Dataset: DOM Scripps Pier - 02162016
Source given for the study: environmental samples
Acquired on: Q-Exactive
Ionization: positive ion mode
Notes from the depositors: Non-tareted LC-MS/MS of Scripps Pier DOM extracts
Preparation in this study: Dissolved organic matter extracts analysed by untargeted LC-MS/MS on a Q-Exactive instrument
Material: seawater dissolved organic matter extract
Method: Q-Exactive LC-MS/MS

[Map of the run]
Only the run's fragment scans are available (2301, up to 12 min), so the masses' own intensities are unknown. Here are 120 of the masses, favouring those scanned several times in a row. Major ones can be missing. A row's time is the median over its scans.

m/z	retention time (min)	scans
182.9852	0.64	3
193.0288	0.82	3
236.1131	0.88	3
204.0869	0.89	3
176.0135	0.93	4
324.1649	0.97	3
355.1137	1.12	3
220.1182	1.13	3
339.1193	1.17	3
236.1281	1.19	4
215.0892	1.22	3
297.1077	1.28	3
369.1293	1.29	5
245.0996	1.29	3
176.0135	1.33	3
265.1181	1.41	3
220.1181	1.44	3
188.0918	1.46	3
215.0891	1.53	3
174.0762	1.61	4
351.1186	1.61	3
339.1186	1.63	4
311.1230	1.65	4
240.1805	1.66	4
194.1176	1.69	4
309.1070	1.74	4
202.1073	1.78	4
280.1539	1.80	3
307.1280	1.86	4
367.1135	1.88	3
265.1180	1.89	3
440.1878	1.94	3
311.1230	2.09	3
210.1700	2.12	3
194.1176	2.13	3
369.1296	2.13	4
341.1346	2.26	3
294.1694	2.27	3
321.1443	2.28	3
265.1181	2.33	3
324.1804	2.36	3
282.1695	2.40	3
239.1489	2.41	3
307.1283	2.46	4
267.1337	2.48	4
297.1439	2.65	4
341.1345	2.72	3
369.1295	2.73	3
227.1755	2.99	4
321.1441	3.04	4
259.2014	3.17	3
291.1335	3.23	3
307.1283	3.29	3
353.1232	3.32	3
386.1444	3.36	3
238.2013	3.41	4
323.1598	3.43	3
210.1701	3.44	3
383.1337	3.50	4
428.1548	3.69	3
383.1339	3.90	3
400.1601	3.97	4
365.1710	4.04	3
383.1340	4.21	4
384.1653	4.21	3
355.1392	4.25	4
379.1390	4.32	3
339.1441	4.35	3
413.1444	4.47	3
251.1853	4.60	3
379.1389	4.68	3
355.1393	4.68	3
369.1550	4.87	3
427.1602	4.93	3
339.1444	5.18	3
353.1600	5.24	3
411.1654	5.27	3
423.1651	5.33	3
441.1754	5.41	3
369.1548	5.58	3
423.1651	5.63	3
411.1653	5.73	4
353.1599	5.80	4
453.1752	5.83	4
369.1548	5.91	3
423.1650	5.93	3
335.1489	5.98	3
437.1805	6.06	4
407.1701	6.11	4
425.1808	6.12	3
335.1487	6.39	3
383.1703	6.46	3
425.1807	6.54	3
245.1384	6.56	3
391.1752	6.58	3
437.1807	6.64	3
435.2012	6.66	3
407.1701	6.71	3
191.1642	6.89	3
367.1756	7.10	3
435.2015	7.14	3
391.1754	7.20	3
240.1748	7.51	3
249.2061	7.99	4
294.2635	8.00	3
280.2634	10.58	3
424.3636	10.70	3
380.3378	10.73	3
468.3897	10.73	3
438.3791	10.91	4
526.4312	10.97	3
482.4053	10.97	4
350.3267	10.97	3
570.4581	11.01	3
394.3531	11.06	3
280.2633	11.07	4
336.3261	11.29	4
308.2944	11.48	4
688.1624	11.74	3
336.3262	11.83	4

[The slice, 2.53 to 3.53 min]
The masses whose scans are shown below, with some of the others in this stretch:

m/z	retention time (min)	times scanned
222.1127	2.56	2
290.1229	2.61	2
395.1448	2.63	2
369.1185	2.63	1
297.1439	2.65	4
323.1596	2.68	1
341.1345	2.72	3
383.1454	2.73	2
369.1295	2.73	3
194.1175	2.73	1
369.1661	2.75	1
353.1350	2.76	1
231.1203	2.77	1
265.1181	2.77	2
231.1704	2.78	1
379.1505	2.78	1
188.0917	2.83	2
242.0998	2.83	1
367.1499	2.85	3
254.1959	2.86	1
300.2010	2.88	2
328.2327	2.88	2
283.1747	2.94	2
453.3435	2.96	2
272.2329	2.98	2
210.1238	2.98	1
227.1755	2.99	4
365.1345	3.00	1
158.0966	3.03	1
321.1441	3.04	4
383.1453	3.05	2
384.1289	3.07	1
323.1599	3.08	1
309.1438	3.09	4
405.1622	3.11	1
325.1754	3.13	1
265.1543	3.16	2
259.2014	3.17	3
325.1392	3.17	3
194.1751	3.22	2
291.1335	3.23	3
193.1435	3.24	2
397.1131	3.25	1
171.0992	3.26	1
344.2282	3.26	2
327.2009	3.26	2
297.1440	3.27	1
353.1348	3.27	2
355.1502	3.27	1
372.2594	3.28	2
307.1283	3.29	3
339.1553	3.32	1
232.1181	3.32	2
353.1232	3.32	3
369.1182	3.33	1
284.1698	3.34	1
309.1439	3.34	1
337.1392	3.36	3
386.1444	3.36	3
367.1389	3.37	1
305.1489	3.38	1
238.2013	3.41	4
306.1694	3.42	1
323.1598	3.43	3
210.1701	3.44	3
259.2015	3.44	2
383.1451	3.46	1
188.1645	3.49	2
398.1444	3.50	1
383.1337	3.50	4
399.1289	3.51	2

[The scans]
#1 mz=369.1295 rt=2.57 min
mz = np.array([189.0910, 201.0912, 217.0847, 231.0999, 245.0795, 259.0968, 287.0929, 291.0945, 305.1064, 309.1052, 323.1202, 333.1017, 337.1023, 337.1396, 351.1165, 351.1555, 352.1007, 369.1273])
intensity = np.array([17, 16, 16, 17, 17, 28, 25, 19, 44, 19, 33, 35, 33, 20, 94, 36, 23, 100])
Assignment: The ion is C16H21N2O8+. This scan alone may not settle the call.

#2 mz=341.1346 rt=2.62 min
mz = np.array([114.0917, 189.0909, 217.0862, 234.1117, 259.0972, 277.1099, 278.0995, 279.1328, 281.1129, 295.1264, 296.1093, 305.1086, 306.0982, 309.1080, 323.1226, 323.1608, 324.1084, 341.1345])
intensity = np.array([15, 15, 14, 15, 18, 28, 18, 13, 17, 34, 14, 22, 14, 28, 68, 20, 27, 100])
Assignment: The ion is C15H21N2O7+. This scan alone may not settle the call.
Annotated peaks: 341.1345 C15H21N2O7+ precursor | 324.1084 C15H18NO7+ (NH3 lost) | 309.1080 C14H17N2O6+ (CH4O lost) | 306.0982 C15H16NO6+ (H2O + NH3 lost) | 281.1129 C13H17N2O5+ (C2H4O2 lost) | 217.0862 C13H13O3+ (C2H8N2O4 lost) | 189.0909 C12H13O2+ (C3H8N2O5 lost) | 114.0917 C6H12NO+

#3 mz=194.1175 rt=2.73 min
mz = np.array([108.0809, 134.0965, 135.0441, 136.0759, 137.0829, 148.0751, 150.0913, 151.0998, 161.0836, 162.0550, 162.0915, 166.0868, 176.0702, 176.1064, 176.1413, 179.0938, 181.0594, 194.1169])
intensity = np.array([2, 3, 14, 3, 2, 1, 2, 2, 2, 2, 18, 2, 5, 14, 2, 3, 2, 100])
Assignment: Ion C11H16NO2+, likely [M+H]+ of C11H15NO2; structure open.
Annotated peaks: 194.1169 C11H16NO2+ precursor | 179.0938 C10H13NO2+• | 176.1064 C11H14NO+ (H2O lost) | 166.0868 C9H12NO2+ (C2H4 lost) | 162.0915 C10H12NO+ (CH4O lost) | 161.0836 C10H11NO+• | 151.0998 C9H13NO+• | 150.0913 C9H12NO+ (C2H4O lost) | 148.0751 C9H10NO+ (C2H6O lost) | 136.0759 C8H10NO+ (C3H6O lost) | 135.0441 C8H7O2+ (C3H9N lost) | 134.0965 C9H12N+ (C2H4O2 lost) | 108.0809 C7H10N+ (C4H6O2 lost)

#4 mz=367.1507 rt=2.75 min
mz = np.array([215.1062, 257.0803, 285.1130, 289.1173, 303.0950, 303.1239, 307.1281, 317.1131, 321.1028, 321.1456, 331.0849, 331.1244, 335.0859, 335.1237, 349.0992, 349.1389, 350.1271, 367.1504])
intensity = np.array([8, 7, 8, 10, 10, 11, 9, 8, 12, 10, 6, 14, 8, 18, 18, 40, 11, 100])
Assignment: Ion formula probably C17H23N2O7+.
Annotated peaks: 367.1504 C17H23N2O7+ precursor | 349.1389 C17H21N2O6+ (H2O lost) | 335.1237 C16H19N2O6+ (CH4O lost) | 321.1456 C16H21N2O5+ (CH2O2 lost) | 317.1131 C16H17N2O5+ | 307.1281 C15H19N2O5+ (C2H4O2 lost) | 257.0803 C15H13O4+ | 215.1062 C14H15O2+ (C3H8N2O5 lost)

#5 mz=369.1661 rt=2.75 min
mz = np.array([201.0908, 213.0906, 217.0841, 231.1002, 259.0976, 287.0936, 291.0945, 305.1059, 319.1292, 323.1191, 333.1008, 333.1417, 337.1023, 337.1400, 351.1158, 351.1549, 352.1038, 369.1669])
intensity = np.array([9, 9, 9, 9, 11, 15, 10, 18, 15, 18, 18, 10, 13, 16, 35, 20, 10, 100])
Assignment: Neutral losses: H2O to 351.1549, CH4O to 337.1400.

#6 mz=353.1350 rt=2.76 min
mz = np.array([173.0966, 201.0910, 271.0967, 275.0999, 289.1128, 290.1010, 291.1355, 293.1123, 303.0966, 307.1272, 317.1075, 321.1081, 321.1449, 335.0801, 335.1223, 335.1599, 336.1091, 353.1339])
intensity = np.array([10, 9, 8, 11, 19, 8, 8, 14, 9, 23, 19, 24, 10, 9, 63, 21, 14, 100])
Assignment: Ion formula probably C16H21N2O7+.

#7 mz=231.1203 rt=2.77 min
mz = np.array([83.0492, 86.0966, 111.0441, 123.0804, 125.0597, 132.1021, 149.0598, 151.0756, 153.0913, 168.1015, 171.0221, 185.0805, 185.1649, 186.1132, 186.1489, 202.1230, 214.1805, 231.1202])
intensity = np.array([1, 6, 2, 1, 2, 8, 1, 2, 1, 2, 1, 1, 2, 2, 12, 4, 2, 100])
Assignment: Low-mass fragments fit 86.0966 C5H12N+. Often a marker: 86.0966 (leucine or isoleucine immonium); isomers are possible.

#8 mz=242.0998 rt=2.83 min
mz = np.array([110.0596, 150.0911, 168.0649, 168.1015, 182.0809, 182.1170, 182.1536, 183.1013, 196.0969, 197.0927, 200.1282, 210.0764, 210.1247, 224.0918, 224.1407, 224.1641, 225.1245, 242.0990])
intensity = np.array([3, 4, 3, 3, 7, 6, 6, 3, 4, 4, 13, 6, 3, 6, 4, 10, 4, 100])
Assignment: Unknown.

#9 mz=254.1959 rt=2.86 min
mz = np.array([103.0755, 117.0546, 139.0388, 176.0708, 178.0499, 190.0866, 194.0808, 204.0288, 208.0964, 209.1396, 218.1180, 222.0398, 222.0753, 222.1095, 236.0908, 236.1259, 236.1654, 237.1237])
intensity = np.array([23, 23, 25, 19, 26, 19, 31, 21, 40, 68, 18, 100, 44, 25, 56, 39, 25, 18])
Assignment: No annotation.

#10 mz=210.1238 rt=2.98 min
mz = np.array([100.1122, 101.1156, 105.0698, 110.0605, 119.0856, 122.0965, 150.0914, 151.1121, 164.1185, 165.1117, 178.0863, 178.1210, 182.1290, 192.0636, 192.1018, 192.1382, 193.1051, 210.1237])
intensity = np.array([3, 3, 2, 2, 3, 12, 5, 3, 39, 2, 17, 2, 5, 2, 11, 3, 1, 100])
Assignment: Ion C10H16N3O2+, likely [M+H]+ of C10H15N3O2; structure open.
Annotated peaks: 210.1237 C10H16N3O2+ precursor | 182.1290 C9H16N3O+ (CO lost) | 164.1185 C9H14N3+ (CH2O2 lost) | 150.0914 C9H12NO+ (CH4N2O lost) | 122.0965 C8H12N+ (C2H4N2O2 lost) | 119.0856 C9H11+ (CH5N3O2 lost) | 110.0605 C6H8NO+ (C4H8N2O lost) | 105.0698 C8H9+ (C2H7N3O2 lost) | 100.1122 C6H14N+ (C4H2N2O2 lost)

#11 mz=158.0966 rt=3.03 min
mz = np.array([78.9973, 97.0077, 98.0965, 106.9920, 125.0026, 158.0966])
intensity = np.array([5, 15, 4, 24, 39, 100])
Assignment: Ion formula probably C11H12N+. The call may need more than this one scan.

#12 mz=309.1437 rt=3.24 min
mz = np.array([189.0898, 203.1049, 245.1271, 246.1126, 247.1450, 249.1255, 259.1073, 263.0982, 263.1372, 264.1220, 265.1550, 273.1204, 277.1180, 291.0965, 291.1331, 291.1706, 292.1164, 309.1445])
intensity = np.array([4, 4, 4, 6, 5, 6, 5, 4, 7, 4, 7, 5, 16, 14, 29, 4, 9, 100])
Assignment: The ion is C15H21N2O5+.

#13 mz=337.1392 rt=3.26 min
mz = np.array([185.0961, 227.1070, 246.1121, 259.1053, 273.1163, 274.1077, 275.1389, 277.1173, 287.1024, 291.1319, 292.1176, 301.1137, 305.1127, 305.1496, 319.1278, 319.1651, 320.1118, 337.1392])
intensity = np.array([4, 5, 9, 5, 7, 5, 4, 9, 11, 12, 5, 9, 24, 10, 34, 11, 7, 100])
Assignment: The ion is C16H21N2O6+.

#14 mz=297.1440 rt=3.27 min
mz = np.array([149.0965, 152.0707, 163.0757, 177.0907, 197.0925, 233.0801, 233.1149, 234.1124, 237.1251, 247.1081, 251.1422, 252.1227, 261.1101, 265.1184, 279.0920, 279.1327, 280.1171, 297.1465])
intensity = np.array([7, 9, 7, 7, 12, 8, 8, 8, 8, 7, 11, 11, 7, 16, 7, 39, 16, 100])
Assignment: The ion is C14H21N2O5+.
Annotated peaks: 297.1465 C14H21N2O5+ precursor | 265.1184 C13H17N2O4+ (CH4O lost) | 252.1227 C13H18NO4+ (CH3NO lost) | 247.1081 C13H15N2O3+ | 234.1124 C13H16NO3+ (CH5NO2 lost) | 197.0925 C9H13N2O3+ (C5H8O2 lost) | 177.0907 C11H13O2+ (C3H8N2O3 lost) | 163.0757 C10H11O2+ (C4H10N2O3 lost) | 152.0707 C8H10NO2+ (C6H11NO3 lost) | 149.0965 C10H13O+ (C4H8N2O4 lost)

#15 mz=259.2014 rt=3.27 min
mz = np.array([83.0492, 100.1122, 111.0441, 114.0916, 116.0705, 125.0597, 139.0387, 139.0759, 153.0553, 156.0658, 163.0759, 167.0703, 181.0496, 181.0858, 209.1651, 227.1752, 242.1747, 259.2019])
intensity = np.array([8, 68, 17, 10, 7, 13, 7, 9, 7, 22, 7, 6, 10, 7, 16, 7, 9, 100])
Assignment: Ion C13H27N2O3+, likely [M+H]+ of C13H26N2O3; structure open. This scan alone may not settle the call.
Annotated peaks: 259.2019 C13H27N2O3+ precursor | 242.1747 C13H24NO3+ (NH3 lost) | 227.1752 C12H23N2O2+ (CH4O lost) | 209.1651 C12H21N2O+ | 139.0759 C8H11O2+ | 139.0387 C7H7O3+ | 125.0597 C7H9O2+ | 116.0705 C5H10NO2+ (C8H17NO lost) | 114.0916 C6H12NO+ (C7H15NO2 lost) | 111.0441 C6H7O2+ | 100.1122 C6H14N+ (C7H13NO3 lost) | 83.0492 C5H7O+ (C8H20N2O2 lost)
Candidates for C13H26N2O3 [M+H]+, with the chance of each: methyl 6-(6-aminohexylamino)-6-oxohexanoate, COC(=O)CCCCC(=O)NCCCCCCN: 0.41 | 7-(6-aminohexylamino)-7-oxoheptanoic acid, NCCCCCCNC(=O)CCCCCC(=O)O: 0.16 | not listed: 0.43

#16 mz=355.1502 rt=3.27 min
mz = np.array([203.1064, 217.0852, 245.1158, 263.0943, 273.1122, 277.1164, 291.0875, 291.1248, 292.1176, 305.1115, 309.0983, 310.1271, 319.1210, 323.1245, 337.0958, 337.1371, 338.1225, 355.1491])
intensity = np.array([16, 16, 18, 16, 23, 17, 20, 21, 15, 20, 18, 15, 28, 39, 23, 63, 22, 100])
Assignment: Ion formula probably C16H23N2O7+. Another ion of the same compound would help confirm this.

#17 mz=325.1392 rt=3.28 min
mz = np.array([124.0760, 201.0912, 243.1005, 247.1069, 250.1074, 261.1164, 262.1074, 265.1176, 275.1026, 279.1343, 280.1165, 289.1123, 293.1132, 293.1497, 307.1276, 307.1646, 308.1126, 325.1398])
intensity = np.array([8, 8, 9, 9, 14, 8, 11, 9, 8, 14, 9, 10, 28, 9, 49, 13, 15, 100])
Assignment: The ion is C15H21N2O6+. This scan alone may not settle the call.
Annotated peaks: 325.1398 C15H21N2O6+ precursor | 308.1126 C15H18NO6+ (NH3 lost) | 293.1132 C14H17N2O5+ (CH4O lost) | 279.1343 C14H19N2O4+ (CH2O2 lost) | 275.1026 C14H15N2O4+ | 265.1176 C13H17N2O4+ (C2H4O2 lost) | 262.1074 C14H16NO4+ (CH5NO2 lost) | 250.1074 C13H16NO4+ (C2H5NO2 lost) | 201.0912 C13H13O2+ (C2H8N2O4 lost) | 124.0760 C7H10NO+

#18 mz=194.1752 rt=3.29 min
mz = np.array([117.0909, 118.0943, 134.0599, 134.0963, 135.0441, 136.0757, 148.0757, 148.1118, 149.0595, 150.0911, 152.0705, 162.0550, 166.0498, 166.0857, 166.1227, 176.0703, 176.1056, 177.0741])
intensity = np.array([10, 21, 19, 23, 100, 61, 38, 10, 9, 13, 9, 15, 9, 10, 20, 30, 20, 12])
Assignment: No confident match or formula.

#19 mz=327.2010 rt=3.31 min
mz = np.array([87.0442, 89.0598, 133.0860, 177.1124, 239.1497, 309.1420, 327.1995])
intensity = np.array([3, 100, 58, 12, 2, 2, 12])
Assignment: Likely heptaethylene glycol, OCCOCCOCCOCCOCCOCCOCCO or a close isomer (C14H30O8, [M+H]+).
Annotated peaks: 327.1995 C14H31O8+ precursor | 177.1124 C8H17O4+ (C6H14O4 lost) | 133.0860 C6H13O3+ (C8H18O5 lost) | 89.0598 C4H9O2+
Candidates for C14H30O8 [M+H]+, with the chance of each: heptaethylene glycol, OCCOCCOCCOCCOCCOCCOCCO: 0.14 | not listed: 0.86

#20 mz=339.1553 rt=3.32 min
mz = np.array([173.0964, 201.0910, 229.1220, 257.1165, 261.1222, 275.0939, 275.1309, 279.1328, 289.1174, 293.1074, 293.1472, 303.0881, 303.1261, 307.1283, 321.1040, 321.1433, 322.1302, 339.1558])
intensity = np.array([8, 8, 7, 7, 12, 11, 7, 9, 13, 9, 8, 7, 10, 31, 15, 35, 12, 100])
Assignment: The ion is C16H23N2O6+.

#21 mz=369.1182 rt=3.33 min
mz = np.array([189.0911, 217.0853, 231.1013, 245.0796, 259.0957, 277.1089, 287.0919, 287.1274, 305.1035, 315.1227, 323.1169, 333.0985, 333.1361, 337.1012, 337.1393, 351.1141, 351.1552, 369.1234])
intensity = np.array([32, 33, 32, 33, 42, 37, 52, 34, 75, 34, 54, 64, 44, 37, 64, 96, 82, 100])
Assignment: Ion formula probably C17H21O9+.

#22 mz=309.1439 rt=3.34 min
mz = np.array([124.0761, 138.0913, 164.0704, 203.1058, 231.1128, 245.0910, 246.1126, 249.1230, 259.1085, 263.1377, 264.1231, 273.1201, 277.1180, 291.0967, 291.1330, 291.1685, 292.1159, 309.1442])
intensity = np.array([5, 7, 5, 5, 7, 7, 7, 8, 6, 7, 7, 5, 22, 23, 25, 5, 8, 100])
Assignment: The ion is C15H21N2O5+.
Annotated peaks: 309.1442 C15H21N2O5+ precursor | 277.1180 C14H17N2O4+ (CH4O lost) | 264.1231 C14H18NO4+ (CH3NO lost) | 259.1085 C14H15N2O3+ | 249.1230 C13H17N2O3+ (C2H4O2 lost) | 246.1126 C14H16NO3+ (CH5NO2 lost) | 231.1128 C13H15N2O2+ (C2H6O3 lost) | 164.0704 C9H10NO2+ (C6H11NO3 lost) | 138.0913 C8H12NO+ (C7H9NO4 lost) | 124.0761 C7H10NO+ (C8H11NO4 lost)

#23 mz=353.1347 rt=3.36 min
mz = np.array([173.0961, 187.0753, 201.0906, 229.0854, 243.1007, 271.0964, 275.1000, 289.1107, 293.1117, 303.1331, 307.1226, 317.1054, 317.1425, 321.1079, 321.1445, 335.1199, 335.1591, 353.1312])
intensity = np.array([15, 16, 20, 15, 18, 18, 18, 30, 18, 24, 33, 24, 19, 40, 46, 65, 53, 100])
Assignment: Ion formula probably C16H21N2O7+.

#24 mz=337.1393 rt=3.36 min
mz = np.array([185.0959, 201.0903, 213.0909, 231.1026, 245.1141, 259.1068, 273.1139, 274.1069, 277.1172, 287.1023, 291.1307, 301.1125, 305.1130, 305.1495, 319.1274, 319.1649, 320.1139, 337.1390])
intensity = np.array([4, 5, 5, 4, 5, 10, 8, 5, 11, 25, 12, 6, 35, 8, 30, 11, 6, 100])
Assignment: The ion is C16H21N2O6+.

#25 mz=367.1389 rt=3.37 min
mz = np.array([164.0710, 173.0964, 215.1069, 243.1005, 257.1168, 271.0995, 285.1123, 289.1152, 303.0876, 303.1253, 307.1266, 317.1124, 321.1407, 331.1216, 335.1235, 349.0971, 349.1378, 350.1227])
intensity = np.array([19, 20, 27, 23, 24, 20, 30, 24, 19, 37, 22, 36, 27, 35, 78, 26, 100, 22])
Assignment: The ion is C18H23O8+. This scan alone may not settle the call.

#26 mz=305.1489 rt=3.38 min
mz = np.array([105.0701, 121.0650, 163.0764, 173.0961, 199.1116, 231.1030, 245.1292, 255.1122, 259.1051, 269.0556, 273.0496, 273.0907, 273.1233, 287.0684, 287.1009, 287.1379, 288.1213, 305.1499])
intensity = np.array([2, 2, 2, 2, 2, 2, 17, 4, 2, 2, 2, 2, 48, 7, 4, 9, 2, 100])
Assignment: Ion C16H21N2O4+, likely [M+H]+ of C16H20N2O4; structure open.
Annotated peaks: 305.1499 C16H21N2O4+ precursor | 273.1233 C15H17N2O3+ (CH4O lost) | 255.1122 C15H15N2O2+ | 245.1292 C14H17N2O2+ (C2H4O2 lost)
Candidates for C16H20N2O4 [M+H]+, with the chance of each: Tomaymycin, CC=C1CC2C(OC)Nc3cc(O)c(OC)cc3C(=O)N2C1: 0.21 | not listed: 0.79

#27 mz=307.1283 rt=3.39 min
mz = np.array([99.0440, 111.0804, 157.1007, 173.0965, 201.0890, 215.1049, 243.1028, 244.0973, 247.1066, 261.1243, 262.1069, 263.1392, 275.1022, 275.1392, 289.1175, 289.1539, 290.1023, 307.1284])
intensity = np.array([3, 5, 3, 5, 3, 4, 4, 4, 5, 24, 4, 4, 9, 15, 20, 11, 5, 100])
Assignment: Ion formula probably C15H19N2O5+.
Annotated peaks: 307.1284 C15H19N2O5+ precursor | 290.1023 C15H16NO5+ (NH3 lost) | 275.1022 C14H15N2O4+ (CH4O lost) | 263.1392 C14H19N2O3+ (CO2 lost) | 262.1069 C14H16NO4+ (CH3NO lost) | 261.1243 C14H17N2O3+ (CH2O2 lost) | 244.0973 C14H14NO3+ (CH5NO2 lost) | 173.0965 C12H13O+ (C3H6N2O4 lost) | 157.1007 C12H13+ (C3H6N2O5 lost) | 111.0804 C7H11O+ (C8H8N2O4 lost) | 99.0440 C5H7O2+

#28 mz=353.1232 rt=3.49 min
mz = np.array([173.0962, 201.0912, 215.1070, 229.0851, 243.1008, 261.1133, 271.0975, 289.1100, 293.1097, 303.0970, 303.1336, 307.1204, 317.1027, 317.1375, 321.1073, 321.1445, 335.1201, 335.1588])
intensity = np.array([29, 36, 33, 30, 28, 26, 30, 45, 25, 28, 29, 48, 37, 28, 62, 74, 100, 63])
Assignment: Neutral losses: 2 H2O to 317.1027.

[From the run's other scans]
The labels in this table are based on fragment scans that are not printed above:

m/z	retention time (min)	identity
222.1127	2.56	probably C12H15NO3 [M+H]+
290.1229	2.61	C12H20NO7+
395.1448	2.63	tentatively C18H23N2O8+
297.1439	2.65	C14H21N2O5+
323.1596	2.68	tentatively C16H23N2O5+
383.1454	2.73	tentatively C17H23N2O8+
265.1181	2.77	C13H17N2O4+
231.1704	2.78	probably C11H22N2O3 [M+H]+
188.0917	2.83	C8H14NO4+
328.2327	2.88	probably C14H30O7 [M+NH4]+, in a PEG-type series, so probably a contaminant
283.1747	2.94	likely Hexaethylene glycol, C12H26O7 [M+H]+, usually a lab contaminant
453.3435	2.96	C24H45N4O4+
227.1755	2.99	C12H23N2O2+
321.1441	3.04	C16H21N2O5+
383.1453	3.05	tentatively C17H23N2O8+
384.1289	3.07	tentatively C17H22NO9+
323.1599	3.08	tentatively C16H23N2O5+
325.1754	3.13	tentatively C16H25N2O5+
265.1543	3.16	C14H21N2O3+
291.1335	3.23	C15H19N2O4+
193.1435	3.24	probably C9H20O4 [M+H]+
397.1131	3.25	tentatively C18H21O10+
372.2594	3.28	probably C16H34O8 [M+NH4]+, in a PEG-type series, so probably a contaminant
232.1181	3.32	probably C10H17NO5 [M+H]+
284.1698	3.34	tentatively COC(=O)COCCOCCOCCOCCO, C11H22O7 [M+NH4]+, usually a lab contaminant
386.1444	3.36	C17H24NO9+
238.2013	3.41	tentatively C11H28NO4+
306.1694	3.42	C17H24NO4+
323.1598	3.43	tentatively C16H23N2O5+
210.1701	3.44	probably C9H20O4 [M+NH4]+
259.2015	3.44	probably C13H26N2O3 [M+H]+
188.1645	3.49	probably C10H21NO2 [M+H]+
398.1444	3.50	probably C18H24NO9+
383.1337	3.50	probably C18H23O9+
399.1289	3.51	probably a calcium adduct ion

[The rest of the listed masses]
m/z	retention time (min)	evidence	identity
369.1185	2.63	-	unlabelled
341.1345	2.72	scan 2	probably C15H21N2O7+
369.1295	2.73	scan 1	probably C16H21N2O8+
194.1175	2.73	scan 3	probably C11H15NO2 [M+H]+
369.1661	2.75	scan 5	unlabelled
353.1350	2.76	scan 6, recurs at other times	tentatively C16H21N2O7+ (perhaps background, or a peak's tail)
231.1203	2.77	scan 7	unlabelled
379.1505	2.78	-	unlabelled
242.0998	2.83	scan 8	unlabelled
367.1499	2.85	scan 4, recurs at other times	tentatively C17H23N2O7+ (perhaps background, or a peak's tail)
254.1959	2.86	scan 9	unlabelled
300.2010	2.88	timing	probably [M+NH4]+ of the molecule that gives 283.1747 (likely Hexaethylene glycol), usually a lab contaminant
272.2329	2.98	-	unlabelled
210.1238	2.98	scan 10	probably C10H15N3O2 [M+H]+
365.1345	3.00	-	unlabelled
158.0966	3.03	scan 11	tentatively C11H12N+
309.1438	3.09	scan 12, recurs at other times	probably C15H21N2O5+ (perhaps background, or a peak's tail)
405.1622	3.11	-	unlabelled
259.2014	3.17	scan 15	probably C13H26N2O3 [M+H]+
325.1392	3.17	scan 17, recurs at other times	probably C15H21N2O6+ (perhaps background, or a peak's tail)
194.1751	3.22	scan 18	unlabelled
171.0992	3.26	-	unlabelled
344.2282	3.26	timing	probably [M+NH4]+ of the molecule that gives 327.2009 (likely heptaethylene glycol or an isomer), usually a lab contaminant
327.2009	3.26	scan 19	likely heptaethylene glycol or an isomer, C14H30O8 [M+H]+, usually a lab contaminant
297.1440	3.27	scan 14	C14H21N2O5+
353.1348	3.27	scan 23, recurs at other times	tentatively C16H21N2O7+ (perhaps background, or a peak's tail)
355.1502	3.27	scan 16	tentatively C16H23N2O7+
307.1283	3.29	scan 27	tentatively C15H19N2O5+
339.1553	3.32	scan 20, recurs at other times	probably C16H23N2O6+ (perhaps background, or a peak's tail)
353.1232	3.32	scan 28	unlabelled
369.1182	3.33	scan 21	tentatively C17H21O9+
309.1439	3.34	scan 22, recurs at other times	C15H21N2O5+ (perhaps background, or a peak's tail)
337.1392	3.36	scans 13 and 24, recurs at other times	probably C16H21N2O6+ (perhaps background, or a peak's tail)
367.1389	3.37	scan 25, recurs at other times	probably C18H23O8+ (perhaps background, or a peak's tail)
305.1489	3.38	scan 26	probably C16H20N2O4 [M+H]+
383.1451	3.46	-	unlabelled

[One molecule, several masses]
- At 2.94 min, 2 masses probably come from one molecule, likely Hexaethylene glycol (C12H26O7), usually a lab contaminant: 283.1747 [M+H]+ and 300.2010 [M+NH4]+.
- At 3.26 min, 2 masses probably come from one molecule, likely heptaethylene glycol or an isomer (C14H30O8), usually a lab contaminant: 327.2009 [M+H]+ and 344.2282 [M+NH4]+.